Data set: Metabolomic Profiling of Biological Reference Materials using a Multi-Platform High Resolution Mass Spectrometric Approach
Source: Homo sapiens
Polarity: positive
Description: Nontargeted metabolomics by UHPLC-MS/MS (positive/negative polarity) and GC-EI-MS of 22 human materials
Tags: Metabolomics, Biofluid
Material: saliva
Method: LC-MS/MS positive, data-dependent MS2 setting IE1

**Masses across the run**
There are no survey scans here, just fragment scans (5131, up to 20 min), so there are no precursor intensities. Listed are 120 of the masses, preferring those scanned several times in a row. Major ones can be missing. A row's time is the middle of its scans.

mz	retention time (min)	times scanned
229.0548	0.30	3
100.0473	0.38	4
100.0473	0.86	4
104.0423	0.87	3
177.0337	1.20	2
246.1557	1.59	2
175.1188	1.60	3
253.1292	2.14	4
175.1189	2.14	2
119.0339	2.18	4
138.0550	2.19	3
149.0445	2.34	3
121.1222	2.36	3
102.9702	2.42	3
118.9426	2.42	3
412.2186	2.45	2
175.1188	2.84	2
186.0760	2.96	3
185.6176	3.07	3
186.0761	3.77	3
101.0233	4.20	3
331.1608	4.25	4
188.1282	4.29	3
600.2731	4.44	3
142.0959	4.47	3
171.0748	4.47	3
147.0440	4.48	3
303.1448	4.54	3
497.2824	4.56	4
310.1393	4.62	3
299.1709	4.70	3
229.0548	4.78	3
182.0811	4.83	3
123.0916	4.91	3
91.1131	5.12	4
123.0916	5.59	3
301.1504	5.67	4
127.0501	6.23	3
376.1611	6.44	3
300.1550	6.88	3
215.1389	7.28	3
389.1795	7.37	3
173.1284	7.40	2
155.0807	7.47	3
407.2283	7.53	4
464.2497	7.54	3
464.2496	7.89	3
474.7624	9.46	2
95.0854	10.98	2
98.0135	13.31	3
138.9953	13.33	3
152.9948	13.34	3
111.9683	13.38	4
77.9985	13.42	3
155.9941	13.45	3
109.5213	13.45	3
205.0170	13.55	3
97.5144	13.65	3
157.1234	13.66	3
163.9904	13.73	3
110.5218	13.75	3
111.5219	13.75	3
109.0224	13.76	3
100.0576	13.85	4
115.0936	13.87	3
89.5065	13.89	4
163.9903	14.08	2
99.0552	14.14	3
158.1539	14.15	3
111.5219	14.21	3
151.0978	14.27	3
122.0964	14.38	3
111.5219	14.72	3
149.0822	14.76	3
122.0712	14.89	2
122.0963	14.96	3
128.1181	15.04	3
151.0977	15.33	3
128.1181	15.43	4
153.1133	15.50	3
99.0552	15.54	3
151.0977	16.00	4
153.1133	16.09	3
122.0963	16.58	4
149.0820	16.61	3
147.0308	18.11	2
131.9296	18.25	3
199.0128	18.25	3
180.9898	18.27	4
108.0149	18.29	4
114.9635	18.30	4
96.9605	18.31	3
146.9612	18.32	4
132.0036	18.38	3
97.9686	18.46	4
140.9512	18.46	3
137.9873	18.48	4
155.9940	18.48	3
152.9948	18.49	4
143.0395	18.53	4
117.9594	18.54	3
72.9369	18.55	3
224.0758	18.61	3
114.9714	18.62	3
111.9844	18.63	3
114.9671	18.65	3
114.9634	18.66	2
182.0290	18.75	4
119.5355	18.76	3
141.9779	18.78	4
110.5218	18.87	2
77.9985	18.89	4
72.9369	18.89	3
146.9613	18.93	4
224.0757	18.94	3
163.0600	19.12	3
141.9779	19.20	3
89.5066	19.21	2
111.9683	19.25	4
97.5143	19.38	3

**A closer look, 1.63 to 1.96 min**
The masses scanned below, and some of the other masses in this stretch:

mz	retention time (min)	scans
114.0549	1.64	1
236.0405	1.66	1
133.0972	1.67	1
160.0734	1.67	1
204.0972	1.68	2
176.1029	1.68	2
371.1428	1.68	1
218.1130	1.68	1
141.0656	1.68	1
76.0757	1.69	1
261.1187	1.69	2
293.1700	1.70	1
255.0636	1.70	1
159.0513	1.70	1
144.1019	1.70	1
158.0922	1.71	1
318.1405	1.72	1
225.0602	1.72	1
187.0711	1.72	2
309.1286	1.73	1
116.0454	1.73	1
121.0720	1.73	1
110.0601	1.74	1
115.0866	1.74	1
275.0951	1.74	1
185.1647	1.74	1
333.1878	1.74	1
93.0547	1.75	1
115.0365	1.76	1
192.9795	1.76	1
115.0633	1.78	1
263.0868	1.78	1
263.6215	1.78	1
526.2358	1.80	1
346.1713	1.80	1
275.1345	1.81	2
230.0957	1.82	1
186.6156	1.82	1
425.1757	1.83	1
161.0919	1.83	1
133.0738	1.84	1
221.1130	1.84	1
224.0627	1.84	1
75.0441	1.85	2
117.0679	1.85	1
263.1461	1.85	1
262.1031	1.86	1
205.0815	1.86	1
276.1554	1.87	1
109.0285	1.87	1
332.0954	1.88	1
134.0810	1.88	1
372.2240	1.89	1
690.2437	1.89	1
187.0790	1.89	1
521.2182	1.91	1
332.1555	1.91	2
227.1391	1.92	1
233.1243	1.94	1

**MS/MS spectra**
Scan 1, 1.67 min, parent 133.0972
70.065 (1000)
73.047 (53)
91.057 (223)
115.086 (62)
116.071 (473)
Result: [M+H]+ of C5H12N2O2, probably Ornithine, NCCCC(N)C(=O)O. Class: Carboxylic acids and derivatives.
Peak formulas, by exact mass: 116.071 = C5H10NO2+ (loss of NH3) | 115.086 = C5H11N2O+ (loss of H2O) | 70.065 = C4H8N+ (loss of CH5NO2)
Possible structures for C5H12N2O2 [M+H]+ (probability): Ornithine, NCCCC(N)C(=O)O, p=81% | something else, p=19%

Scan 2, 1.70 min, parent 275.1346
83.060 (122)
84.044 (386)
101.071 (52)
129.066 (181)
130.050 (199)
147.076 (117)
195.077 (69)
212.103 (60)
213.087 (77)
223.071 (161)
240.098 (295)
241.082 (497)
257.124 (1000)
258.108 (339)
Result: Tentatively H-Gln-Gln-OH, NC(=O)CCC(N)C(=O)NC(CCC(N)=O)C(=O)O or a related isomer (C10H18N4O5, [M+H]+). Class: Carboxylic acids and derivatives.
Peak formulas, by exact mass: 258.108 = C10H16N3O5+ (loss of NH3) | 257.124 = C10H17N4O4+ (loss of H2O) | 240.098 = C10H14N3O4+ (loss of H2O + NH3) | 213.087 = C9H13N2O4+ (loss of CH6N2O) | 212.103 = C9H14N3O3+ (loss of CH5NO2) | 195.077 = C9H11N2O3+ | 147.076 = C5H11N2O3+ | 130.050 = C5H8NO3+ | 129.066 = C5H9N2O2+ | 101.071 = C4H9N2O+ | 84.044 = C4H6NO+ | 83.060 = C4H7N2+
Possible structures for C10H18N4O5 [M+H]+ (probability): H-Gln-Gln-OH, NC(=O)CCC(N)C(=O)NC(CCC(N)=O)C(=O)O, p=42% | something else, p=58%

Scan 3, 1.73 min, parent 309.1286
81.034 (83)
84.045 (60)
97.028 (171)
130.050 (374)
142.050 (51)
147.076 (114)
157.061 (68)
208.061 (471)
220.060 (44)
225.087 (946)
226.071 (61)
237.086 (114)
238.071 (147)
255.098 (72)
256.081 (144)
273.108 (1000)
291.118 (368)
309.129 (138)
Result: Likely formula C11H20N2O8 ([M+H]+, ion C11H21N2O8+). Class: Carboxylic acids and derivatives.
Peak formulas, by exact mass: 309.129 = precursor | 291.118 = C11H19N2O7+ (loss of H2O) | 273.108 = C11H17N2O6+ (loss of 2 H2O) | 256.081 = C11H14NO6+ (loss of 2 H2O + NH3) | 255.098 = C11H15N2O5+ (loss of 3 H2O) | 238.071 = C11H12NO5+ | 237.086 = C11H13N2O4+ | 226.071 = C10H12NO5+ | 225.087 = C10H13N2O4+ | 220.060 = C11H10NO4+ | 208.061 = C10H10NO4+ | 157.061 = C6H9N2O3+ | 147.076 = C5H11N2O3+ | 142.050 = C6H8NO3+ | 130.050 = C5H8NO3+ | 97.028 = C5H5O2+ | 84.045 = C4H6NO+ | 81.034 = C5H5O+
Possible structures for C11H20N2O8 [M+H]+ (probability): NC(=O)CCC(NCC(=O)C(O)C(O)C(O)CO)C(=O)O, p=45% | NC(=O)CCC(NC(C=O)C(O)C(O)C(O)CO)C(=O)O (in silico), p=3% | something else, p=52%

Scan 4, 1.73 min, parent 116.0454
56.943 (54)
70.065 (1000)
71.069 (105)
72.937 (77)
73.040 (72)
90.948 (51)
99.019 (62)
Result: Likely formula C3H5N3O2 ([M+H]+, ion C3H6N3O2+). Much of the strong signal is not assigned to this ion.

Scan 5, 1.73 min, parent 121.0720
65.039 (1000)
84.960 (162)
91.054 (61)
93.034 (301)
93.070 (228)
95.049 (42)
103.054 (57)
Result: Formula: undetermined. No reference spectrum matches.

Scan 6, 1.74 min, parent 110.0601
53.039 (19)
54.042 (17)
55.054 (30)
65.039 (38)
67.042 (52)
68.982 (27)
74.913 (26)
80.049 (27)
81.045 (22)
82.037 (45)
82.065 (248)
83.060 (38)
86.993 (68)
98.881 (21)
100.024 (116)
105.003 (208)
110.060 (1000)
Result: The ion is C6H8NO+.

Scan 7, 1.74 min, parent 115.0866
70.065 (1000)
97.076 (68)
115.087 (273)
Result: Elutes with scan 1, and the two masses fit one molecule, C5H12N2O2, as [M+H]+ there and [M+H-H2O]+ here. That would make the ion C5H11N2O+.
Peak formulas, by exact mass: 115.087 = precursor | 97.076 = C5H9N2+ (loss of H2O) | 70.065 = C4H8N+ (loss of CH3NO)

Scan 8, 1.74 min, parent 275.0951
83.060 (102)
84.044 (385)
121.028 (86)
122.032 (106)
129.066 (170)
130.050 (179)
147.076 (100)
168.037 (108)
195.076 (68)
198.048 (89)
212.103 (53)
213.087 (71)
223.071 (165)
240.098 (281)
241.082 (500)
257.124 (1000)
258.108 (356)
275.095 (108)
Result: Ion formula probably C11H16NO7+. The selected precursor is its M+1 isotope peak.

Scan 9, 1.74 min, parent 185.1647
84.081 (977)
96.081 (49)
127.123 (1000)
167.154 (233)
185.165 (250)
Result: The ion is C10H21N2O+.
Peak formulas, by exact mass: 185.165 = precursor | 167.154 = C10H19N2+ (loss of H2O) | 127.123 = C7H15N2+ (loss of C3H6O) | 96.081 = C6H10N+ (loss of C4H11NO) | 84.081 = C5H10N+

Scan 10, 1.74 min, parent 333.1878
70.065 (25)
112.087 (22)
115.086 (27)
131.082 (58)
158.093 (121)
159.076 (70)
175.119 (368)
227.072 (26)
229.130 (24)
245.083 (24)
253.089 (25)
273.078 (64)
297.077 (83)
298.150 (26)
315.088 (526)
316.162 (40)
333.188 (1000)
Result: Ion formula probably C12H25N6O5+.

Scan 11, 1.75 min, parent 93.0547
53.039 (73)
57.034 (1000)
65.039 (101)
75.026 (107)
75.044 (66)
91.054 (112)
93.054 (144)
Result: [M+H]+ of C3H8O3; best candidate, uncertain: Glycerol, OCC(O)CO. Class: Organooxygen compounds. This scan alone may not settle the call.
Peak formulas, by exact mass: 93.054 = precursor | 75.044 = C3H7O2+ (loss of H2O) | 57.034 = C3H5O+ (loss of 2 H2O)
Possible structures for C3H8O3 [M+H]+ (probability): Glycerol, OCC(O)CO, p=58% | propane-1,1,2-triol, CC(O)C(O)O, p=6% | propane-1,2,2-triol, CC(O)(O)CO, p=4% | something else, p=32%

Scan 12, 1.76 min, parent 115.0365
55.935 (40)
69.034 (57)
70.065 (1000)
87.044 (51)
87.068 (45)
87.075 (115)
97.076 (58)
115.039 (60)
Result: Comes out with scan 11, and the two masses fit one molecule, C3H8O3, as [M+H]+ there and [M+Na]+ here. Without that clue: Formula: undetermined. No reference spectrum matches.

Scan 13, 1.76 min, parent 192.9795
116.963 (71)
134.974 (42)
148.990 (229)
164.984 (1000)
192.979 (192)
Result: Likely inorganic or metal-containing ion.

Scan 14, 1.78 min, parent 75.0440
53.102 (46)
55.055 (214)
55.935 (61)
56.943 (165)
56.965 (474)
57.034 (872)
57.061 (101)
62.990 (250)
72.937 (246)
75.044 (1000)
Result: Likely formula C3H6O2 ([M+H]+, ion C3H7O2+).

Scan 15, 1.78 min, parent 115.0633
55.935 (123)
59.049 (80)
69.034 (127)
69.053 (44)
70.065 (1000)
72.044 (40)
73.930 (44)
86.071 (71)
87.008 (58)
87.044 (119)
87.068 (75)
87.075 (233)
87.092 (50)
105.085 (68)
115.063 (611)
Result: By mass alone: 87.044 C4H7O2+, 70.065 C4H8N+, 69.034 C4H5O+, 59.049 C3H7O+. Formula: undetermined. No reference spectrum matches.

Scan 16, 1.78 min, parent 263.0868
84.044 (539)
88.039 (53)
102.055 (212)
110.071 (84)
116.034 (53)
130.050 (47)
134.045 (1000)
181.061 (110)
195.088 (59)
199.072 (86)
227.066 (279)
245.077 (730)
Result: Tentatively NC(CCC(=O)O)C(=O)NC(CC(=O)O)C(=O)O or a related isomer (C9H14N2O7, [M+H]+). Class: Carboxylic acids and derivatives.
Peak formulas, by exact mass: 245.077 = C9H13N2O6+ (loss of H2O) | 227.066 = C9H11N2O5+ (loss of 2 H2O) | 199.072 = C8H11N2O4+ (loss of CH2O2 + H2O) | 181.061 = C8H9N2O3+ | 134.045 = C4H8NO4+ | 130.050 = C5H8NO3+ | 116.034 = C4H6NO3+ | 102.055 = C4H8NO2+ | 88.039 = C3H6NO2+ | 84.044 = C4H6NO+

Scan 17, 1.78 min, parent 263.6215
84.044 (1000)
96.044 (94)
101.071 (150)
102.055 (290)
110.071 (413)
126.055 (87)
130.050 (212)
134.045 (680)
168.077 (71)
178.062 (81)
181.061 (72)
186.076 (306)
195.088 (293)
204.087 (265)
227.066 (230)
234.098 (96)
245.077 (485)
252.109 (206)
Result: Formula: undetermined. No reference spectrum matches.

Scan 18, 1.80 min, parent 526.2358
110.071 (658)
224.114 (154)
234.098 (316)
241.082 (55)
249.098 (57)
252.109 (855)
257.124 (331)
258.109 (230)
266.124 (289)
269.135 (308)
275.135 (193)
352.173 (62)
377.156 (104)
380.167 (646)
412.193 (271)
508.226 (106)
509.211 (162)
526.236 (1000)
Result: Likely formula C20H31N9O8 ([M+H]+, ion C20H32N9O8+). Class: Polypeptides.
Peak formulas, by exact mass: 526.236 = precursor | 509.211 = C20H29N8O8+ (loss of NH3) | 508.226 = C20H30N9O7+ (loss of H2O) | 412.193 = C16H26N7O6+ | 380.167 = C15H22N7O5+ | 377.156 = C16H21N6O5+ | 352.173 = C14H22N7O4+ | 275.135 = C10H19N4O5+ | 266.124 = C11H16N5O3+ | 258.109 = C10H16N3O5+ | 257.124 = C10H17N4O4+ | 252.109 = C10H14N5O3+ | 224.114 = C9H14N5O2+ | 110.071 = C5H8N3+
Possible structures for C20H31N9O8 [M+H]+ (probability): NC(=O)CCC(NC(=O)C(CCC(N)=O)NC(=O)C(Cc1cnc[nH]1)NC(=O)C(N)CC(N)=O)C(=O)O (in silico), p=18% | something else, p=82%

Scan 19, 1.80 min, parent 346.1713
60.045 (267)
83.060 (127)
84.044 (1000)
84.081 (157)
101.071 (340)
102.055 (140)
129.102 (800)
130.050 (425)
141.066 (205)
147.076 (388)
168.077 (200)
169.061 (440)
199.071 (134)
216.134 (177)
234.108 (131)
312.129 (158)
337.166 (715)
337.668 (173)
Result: By mass alone: 169.061 C7H9N2O3+, 168.077 C7H10N3O2+, 147.076 C5H11N2O3+, 141.066 C6H9N2O2+, 130.050 C5H8NO3+, 129.102 C6H13N2O+, 102.055 C4H8NO2+, 101.071 C4H9N2O+, 84.081 C5H10N+, 84.044 C4H6NO+, 83.060 C4H7N2+, 60.045 C2H6NO+. Formula: undetermined. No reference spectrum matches.

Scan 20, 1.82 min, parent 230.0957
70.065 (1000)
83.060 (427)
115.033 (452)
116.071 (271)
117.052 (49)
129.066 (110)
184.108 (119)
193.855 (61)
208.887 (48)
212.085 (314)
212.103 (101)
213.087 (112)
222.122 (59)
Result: The ion is C9H16N3O2S+. Class: Carboxylic acids and derivatives.
Peak formulas, by exact mass: 212.085 = C9H14N3OS+ (loss of H2O) | 184.108 = C8H14N3O2+ (loss of CH2S) | 129.066 = C5H9N2O2+ | 116.071 = C5H10NO2+ | 115.033 = C4H7N2S+ | 83.060 = C4H7N2+ | 70.065 = C4H8N+

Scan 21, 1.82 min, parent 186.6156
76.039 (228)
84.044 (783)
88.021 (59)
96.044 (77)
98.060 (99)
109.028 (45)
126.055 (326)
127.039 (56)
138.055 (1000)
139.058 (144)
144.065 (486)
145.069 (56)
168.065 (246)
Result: Formula: undetermined. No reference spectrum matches.

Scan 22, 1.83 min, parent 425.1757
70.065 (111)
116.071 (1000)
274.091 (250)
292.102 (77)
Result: Ion formula probably C16H29N2O11+.
Peak formulas, by exact mass: 292.102 = C11H18NO8+ | 274.091 = C11H16NO7+ | 116.071 = C5H10NO2+ | 70.065 = C4H8N+

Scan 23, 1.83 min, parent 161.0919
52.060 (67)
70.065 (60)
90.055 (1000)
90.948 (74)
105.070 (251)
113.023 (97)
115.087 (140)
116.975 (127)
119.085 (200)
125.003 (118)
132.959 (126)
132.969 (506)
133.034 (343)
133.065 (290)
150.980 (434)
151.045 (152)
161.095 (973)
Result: Neutral losses: CH2O2 to 115.087. By mass alone: 115.087 C5H11N2O+, 90.055 C3H8NO2+, 70.065 C4H8N+. Formula: undetermined. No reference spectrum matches.

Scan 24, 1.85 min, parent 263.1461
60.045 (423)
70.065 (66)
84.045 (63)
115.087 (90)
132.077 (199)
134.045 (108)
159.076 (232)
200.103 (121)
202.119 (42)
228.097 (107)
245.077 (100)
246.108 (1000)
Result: Ion formula probably C8H19N6O4+. This scan alone may not settle the call.

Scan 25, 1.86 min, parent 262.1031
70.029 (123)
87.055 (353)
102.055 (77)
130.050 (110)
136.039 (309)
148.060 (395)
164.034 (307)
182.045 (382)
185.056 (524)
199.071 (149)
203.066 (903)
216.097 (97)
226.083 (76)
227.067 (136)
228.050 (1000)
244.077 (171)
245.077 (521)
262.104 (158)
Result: The ion is C9H16N3O6+. Class: Carboxylic acids and derivatives.
Peak formulas, by exact mass: 262.104 = precursor | 245.077 = C9H13N2O6+ (loss of NH3) | 227.067 = C9H11N2O5+ (loss of H2O + NH3) | 226.083 = C9H12N3O4+ (loss of 2 H2O) | 216.097 = C8H14N3O4+ (loss of CH2O2) | 203.066 = C7H11N2O5+ (loss of C2H5NO) | 199.071 = C8H11N2O4+ (loss of CH5NO2) | 185.056 = C7H9N2O4+ (loss of C2H7NO2) | 182.045 = C8H8NO4+ | 164.034 = C8H6NO3+ | 148.060 = C5H10NO4+ | 136.039 = C7H6NO2+ | 130.050 = C5H8NO3+ | 102.055 = C4H8NO2+ | 87.055 = C3H7N2O+ | 70.029 = C3H4NO+

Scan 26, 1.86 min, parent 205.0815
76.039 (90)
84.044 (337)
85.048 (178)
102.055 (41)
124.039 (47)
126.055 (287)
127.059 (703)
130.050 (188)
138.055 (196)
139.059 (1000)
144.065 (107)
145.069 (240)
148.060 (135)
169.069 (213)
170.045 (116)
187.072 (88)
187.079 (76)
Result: The ion is C7H13N2O5+. This scan alone may not settle the call. Much of the strong signal is not assigned to this ion.

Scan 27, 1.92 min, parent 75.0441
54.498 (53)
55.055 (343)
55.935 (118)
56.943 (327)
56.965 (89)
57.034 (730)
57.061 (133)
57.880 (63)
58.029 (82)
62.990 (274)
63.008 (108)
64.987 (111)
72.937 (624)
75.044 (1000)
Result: Likely formula C3H6O2 ([M+H]+, ion C3H7O2+).

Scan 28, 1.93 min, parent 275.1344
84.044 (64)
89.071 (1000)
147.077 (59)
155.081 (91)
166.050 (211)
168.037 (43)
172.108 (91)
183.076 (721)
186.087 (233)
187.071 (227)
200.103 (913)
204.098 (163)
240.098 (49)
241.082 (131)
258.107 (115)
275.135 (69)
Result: [M+H]+ of C10H18N4O5; probably Ala-Gln-Gly, CC(N)C(=O)NC(CCC(N)=O)C(=O)NCC(=O)O or a near isomer. Class: Polypeptides.
Peak formulas, by exact mass: 275.135 = precursor | 240.098 = C10H14N3O4+ (loss of H2O + NH3) | 204.098 = C7H14N3O4+ (loss of C3H5NO) | 200.103 = C8H14N3O3+ (loss of C2H5NO2) | 187.071 = C7H11N2O4+ (loss of C3H8N2O) | 186.087 = C7H12N3O3+ (loss of C3H7NO2) | 183.076 = C8H11N2O3+ (loss of C2H8N2O2) | 172.108 = C7H14N3O2+ | 166.050 = C8H8NO3+ | 155.081 = C7H11N2O2+ | 147.077 = C5H11N2O3+ | 89.071 = C3H9N2O+ | 84.044 = C4H6NO+

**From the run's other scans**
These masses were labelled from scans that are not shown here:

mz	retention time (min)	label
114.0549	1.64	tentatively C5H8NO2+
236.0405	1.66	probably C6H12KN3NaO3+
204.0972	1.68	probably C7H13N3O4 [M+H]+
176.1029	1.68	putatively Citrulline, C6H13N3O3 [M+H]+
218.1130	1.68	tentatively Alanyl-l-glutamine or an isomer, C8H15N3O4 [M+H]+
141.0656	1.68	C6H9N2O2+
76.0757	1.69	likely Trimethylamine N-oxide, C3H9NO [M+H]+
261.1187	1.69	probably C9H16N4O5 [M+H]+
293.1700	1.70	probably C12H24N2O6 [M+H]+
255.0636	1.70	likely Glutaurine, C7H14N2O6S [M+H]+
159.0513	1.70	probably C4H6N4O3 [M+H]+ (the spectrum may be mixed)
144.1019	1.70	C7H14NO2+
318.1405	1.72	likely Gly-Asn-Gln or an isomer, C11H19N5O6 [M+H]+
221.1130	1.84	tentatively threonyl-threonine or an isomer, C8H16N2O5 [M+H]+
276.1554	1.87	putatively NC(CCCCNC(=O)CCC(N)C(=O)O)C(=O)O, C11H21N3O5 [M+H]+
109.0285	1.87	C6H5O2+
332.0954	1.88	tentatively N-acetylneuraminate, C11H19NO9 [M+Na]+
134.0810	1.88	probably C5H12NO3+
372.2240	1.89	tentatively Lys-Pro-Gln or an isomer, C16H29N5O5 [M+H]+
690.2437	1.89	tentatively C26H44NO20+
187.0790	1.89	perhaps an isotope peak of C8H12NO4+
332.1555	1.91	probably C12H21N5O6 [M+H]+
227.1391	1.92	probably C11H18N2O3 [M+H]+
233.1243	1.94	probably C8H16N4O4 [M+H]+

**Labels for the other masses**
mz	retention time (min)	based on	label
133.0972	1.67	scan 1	likely Ornithine, C5H12N2O2 [M+H]+
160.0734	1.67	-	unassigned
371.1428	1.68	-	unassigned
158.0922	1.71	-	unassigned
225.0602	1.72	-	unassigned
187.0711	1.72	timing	probably [M+H-NH3]+ of the molecule that gives 204.0972 (C7H13N3O4)
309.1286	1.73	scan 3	probably C11H20N2O8 [M+H]+
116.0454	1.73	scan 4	probably C3H5N3O2 [M+H]+ (the spectrum may be mixed)
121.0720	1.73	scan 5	unassigned
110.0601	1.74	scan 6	probably C6H8NO+
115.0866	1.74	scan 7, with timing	probably [M+H-H2O]+ of the molecule that gives 133.0972 (likely Ornithine)
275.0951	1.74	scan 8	perhaps an isotope peak of C11H16NO7+
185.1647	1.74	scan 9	C10H21N2O+
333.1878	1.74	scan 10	tentatively C12H25N6O5+
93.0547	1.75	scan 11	tentatively Glycerol, C3H8O3 [M+H]+
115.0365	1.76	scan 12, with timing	probably [M+Na]+ of the molecule that gives 93.0547 (tentatively Glycerol)
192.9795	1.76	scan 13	probably an inorganic or metal-containing ion
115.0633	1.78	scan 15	unassigned
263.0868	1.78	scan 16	tentatively NC(CCC(=O)O)C(=O)NC(CC(=O)O)C(=O)O or an isomer, C9H14N2O7 [M+H]+
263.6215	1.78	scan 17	unassigned
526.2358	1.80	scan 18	probably C20H31N9O8 [M+H]+
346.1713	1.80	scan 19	unassigned
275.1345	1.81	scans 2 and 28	likely Ala-Gln-Gly or an isomer, C10H18N4O5 [M+H]+
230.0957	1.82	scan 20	C9H16N3O2S+
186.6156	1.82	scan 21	unassigned
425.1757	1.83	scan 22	tentatively C16H29N2O11+
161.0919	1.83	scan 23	unassigned
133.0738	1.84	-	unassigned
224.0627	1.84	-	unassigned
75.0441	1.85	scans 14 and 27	probably C3H6O2 [M+H]+
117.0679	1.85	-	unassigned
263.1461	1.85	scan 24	tentatively C8H19N6O4+
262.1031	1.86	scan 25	C9H16N3O6+
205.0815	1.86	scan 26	probably C7H13N2O5+ (the spectrum may be mixed)
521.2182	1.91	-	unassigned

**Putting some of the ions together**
- At 1.67 min, 2 masses probably come from one molecule, likely Ornithine (C5H12N2O2): 133.0972 [M+H]+ and 115.0866 [M+H-H2O]+.
- At 1.68 min, 2 masses probably come from one molecule, C7H13N3O4: 204.0972 [M+H]+ and 187.0711 [M+H-NH3]+.
- At 1.75 min, 2 masses probably come from one molecule, tentatively Glycerol (C3H8O3): 93.0547 [M+H]+ and 115.0365 [M+Na]+.